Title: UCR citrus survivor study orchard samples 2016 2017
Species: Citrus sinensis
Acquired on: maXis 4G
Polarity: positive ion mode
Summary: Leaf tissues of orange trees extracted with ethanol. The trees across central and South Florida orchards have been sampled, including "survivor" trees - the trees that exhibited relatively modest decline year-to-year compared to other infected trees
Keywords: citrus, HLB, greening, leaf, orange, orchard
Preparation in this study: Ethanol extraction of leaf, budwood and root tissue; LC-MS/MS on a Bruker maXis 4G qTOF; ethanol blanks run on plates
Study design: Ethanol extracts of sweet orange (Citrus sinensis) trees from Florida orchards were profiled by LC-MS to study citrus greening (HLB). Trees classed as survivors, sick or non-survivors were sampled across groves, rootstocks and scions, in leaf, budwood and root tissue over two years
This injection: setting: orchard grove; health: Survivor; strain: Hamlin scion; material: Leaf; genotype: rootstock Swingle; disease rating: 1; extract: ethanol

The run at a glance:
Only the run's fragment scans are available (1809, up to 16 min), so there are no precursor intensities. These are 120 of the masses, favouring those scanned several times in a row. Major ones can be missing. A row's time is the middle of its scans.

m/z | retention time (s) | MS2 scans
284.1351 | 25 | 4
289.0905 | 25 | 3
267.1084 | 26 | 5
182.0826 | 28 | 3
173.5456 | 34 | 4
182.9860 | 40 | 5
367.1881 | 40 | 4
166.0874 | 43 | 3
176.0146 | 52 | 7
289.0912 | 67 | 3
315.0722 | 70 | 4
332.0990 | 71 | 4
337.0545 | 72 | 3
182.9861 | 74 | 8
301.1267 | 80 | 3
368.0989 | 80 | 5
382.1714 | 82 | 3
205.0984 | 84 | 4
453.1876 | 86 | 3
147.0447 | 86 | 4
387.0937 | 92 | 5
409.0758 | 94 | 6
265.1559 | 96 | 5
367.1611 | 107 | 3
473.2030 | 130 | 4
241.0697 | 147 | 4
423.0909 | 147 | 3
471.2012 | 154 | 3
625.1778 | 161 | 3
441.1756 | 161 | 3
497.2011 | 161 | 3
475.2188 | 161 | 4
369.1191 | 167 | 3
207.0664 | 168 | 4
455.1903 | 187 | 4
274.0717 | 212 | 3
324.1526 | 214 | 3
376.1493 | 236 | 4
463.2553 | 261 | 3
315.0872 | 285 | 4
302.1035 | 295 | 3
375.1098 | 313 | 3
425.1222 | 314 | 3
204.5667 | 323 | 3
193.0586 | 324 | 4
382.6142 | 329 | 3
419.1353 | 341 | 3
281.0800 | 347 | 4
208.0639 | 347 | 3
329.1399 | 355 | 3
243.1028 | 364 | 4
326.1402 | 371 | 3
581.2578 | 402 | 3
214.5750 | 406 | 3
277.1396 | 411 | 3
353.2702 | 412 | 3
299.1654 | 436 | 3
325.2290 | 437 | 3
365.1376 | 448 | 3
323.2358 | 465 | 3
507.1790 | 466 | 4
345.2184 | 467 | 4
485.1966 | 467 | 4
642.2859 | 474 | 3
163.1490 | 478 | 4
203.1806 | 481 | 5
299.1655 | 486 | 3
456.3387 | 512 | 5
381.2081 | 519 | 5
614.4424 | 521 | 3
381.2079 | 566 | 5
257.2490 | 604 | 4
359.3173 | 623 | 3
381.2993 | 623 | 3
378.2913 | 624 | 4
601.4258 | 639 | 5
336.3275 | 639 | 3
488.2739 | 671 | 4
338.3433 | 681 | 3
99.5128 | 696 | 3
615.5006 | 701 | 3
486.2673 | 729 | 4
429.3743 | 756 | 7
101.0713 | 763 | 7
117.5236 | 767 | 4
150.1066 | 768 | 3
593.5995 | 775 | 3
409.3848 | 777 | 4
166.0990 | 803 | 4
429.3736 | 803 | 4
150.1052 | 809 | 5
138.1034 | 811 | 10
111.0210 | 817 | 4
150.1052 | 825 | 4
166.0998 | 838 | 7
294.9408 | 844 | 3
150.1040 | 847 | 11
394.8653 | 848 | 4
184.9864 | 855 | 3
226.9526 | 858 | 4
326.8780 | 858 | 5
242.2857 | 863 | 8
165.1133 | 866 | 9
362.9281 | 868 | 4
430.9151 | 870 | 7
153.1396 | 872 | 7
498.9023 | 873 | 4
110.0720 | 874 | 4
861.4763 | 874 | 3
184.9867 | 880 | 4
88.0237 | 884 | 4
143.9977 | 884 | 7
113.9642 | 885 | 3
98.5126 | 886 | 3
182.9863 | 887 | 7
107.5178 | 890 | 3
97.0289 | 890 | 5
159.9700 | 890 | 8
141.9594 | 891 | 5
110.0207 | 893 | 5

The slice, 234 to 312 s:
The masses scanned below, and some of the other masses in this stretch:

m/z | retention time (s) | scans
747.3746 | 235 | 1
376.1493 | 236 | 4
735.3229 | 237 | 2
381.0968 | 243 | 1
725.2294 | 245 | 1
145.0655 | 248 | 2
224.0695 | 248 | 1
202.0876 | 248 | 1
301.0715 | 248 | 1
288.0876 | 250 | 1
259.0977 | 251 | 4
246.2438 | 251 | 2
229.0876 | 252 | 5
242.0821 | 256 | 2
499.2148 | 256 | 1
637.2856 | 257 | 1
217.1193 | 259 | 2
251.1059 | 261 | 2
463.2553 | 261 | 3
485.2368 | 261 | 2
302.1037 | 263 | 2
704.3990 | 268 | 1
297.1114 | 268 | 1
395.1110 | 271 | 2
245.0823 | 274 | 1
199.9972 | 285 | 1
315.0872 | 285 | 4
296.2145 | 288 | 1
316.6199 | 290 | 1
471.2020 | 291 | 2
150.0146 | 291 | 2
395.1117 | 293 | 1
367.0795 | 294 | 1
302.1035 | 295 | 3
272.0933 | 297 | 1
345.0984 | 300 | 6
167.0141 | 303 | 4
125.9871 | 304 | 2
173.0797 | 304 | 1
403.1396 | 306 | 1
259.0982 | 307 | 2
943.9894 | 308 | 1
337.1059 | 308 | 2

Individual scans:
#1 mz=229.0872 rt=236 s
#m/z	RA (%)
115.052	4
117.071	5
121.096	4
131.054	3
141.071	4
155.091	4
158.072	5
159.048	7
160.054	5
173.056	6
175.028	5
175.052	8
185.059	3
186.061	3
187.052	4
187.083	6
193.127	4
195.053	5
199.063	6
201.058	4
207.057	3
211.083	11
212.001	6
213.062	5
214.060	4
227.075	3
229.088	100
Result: The ion is C14H13O3+. A better scan would help confirm this.

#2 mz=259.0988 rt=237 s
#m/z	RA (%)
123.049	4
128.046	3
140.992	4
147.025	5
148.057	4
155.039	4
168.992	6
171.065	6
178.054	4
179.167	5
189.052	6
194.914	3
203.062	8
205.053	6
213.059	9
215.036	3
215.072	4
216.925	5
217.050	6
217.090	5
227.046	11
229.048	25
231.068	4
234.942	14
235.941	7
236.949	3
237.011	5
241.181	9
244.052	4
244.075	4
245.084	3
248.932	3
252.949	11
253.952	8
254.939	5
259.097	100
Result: The ion is C15H15O4+. A better scan would help confirm this.

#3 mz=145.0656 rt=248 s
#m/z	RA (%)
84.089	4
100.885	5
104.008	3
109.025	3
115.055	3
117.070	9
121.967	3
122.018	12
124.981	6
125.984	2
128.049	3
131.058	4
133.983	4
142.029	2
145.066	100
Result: The ion is C10H9O+. A better scan would help confirm this.

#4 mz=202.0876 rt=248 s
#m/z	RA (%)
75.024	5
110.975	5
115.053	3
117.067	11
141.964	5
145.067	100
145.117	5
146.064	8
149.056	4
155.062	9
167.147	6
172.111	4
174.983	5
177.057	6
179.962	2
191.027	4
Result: The ion is C12H12NO2+. A better scan would help confirm this. Some main peaks are unassigned, so the spectrum may be mixed.

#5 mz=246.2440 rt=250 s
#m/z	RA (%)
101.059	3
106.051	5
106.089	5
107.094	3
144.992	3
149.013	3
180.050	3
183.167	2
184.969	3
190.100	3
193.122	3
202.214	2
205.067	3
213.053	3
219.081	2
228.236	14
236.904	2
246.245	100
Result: Ion formula probably C14H32NO2+. A better scan would help confirm this.

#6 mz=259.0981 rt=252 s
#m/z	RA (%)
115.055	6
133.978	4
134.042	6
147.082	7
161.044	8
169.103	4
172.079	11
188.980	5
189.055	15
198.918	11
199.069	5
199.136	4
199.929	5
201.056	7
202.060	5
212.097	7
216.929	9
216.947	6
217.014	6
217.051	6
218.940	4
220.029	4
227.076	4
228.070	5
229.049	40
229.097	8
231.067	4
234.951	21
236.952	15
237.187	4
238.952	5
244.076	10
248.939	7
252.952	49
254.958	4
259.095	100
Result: The ion is C15H15O4+. A better scan would help confirm this.

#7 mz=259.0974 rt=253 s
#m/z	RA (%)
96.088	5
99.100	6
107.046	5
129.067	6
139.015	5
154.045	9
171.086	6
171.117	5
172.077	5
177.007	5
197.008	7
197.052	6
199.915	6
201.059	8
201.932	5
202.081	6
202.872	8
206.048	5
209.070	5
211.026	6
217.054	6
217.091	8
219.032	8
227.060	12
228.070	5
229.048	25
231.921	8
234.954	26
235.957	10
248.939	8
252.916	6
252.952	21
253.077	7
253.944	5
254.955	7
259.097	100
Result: The ion is C15H15O4+. A better scan would help confirm this.

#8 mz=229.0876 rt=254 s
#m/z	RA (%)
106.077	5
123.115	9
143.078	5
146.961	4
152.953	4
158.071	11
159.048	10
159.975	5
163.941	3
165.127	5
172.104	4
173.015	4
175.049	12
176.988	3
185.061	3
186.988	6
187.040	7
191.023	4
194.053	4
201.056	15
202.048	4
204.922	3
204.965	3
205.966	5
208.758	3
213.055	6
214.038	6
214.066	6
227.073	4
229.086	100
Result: Ion formula probably C14H13O3+. A better scan would help confirm this.

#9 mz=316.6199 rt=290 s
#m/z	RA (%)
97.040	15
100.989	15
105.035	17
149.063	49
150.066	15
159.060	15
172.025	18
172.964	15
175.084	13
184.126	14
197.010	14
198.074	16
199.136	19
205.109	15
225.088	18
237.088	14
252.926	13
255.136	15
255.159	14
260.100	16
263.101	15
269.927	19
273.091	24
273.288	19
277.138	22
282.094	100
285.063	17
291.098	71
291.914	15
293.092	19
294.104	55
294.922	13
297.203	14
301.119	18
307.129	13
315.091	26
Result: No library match. No confident formula. Fragments with one fitting formula: 97.040 C4H5N2O+.

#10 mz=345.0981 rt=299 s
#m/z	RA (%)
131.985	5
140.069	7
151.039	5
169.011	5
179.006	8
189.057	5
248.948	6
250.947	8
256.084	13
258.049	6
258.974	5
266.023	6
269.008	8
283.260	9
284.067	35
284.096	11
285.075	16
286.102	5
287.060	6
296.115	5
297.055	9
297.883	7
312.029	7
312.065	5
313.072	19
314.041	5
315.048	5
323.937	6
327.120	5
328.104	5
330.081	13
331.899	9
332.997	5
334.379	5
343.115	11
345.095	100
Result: The ion is C18H17O7+. A better scan would help confirm this.

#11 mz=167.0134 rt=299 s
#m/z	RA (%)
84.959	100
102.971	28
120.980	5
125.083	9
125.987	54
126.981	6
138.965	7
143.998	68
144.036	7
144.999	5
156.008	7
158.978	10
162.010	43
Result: Reads as inorganic or metal-containing ion. Confidence 0.80.

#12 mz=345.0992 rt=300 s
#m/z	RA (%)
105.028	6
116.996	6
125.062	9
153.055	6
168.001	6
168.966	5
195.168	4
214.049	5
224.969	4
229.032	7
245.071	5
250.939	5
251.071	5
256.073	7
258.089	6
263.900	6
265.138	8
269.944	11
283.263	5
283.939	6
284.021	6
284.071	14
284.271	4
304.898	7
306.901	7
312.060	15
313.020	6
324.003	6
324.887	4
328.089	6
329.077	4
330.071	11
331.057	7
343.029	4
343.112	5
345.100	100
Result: The ion is C18H17O7+. A better scan would help confirm this.

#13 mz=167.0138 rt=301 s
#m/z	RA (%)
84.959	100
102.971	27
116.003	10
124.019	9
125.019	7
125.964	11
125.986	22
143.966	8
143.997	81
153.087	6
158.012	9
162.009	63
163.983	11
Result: Probably not a sample metabolite as such: manganese adduct ion, MnC6H10NO+. Confidence 0.63.

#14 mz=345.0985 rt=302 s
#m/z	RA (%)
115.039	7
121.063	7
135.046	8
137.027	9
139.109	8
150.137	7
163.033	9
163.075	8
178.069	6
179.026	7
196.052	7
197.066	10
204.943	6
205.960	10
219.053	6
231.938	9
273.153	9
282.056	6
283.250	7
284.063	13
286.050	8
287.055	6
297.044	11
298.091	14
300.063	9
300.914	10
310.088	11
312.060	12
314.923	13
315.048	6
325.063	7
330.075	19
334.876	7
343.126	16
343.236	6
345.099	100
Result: The ion is C18H17O7+. A better scan would help confirm this.

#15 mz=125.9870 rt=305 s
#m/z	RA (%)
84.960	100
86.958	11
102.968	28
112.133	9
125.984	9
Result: Probably not a sample metabolite as such: iron adduct ion, FeC3H6N2+. A better scan would help confirm this. Confidence 0.91.

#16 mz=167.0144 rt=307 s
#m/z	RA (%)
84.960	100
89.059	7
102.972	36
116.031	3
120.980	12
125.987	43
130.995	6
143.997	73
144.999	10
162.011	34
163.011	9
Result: Probably not a sample metabolite as such: manganese adduct ion, MnC6H10NO+. Confidence 0.63.

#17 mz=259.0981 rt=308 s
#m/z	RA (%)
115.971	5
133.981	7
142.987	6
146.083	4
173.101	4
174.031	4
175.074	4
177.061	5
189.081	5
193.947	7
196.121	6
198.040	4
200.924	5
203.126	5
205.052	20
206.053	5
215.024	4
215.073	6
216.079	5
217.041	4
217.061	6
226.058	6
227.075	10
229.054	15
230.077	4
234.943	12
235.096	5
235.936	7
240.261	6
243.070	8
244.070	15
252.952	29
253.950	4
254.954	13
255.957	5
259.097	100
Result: The ion is C15H15O4+. A better scan would help confirm this. Some main peaks are unassigned, so the spectrum may be mixed.

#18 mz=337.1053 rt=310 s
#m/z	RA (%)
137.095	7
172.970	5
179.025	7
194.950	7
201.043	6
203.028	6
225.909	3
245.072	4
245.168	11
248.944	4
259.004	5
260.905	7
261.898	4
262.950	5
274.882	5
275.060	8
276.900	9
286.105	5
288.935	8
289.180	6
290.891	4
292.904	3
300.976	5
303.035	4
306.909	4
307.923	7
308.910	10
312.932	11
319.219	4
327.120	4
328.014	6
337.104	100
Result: The ion is C18H18NaO5+. This ion alone may not settle the call.

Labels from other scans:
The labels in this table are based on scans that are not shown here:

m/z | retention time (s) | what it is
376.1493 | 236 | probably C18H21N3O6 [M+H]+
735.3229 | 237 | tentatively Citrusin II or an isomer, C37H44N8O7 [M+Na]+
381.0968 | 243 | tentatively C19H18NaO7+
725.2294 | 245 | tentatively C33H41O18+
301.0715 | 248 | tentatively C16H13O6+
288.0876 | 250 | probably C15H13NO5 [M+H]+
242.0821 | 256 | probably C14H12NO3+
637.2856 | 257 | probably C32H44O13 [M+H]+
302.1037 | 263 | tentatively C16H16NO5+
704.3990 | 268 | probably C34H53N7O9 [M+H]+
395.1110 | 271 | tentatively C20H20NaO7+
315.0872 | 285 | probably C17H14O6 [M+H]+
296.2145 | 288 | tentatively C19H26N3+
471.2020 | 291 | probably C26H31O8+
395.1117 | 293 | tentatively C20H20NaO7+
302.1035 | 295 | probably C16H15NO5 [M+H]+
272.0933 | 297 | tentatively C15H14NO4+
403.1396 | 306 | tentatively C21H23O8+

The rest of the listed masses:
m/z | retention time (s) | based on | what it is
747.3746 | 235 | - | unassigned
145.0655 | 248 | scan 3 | probably C10H9O+
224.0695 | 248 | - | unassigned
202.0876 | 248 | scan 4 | probably C12H12NO2+ (the spectrum may be mixed)
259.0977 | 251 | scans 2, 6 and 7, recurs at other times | probably C15H15O4+ (perhaps background, or a peak's tail)
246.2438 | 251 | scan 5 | tentatively C14H32NO2+
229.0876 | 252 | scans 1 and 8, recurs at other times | probably C14H13O3+ (perhaps background, or a peak's tail)
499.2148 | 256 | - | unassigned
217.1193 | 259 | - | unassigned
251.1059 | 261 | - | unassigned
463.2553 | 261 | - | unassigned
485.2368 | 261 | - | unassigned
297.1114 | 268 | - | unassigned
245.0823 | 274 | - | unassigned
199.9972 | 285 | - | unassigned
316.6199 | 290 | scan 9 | unassigned
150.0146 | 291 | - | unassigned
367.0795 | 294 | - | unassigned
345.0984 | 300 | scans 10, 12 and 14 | probably C18H17O7+
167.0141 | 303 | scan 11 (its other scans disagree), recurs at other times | probably an inorganic or metal-containing ion (perhaps background, or a peak's tail)
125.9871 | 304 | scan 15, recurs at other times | probably an iron adduct ion (perhaps background, or a peak's tail)
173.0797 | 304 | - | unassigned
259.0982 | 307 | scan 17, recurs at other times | probably C15H15O4+ (the spectrum may be mixed) (perhaps background, or a peak's tail)
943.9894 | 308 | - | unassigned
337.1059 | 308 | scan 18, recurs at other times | probably C18H18NaO5+ (perhaps background, or a peak's tail)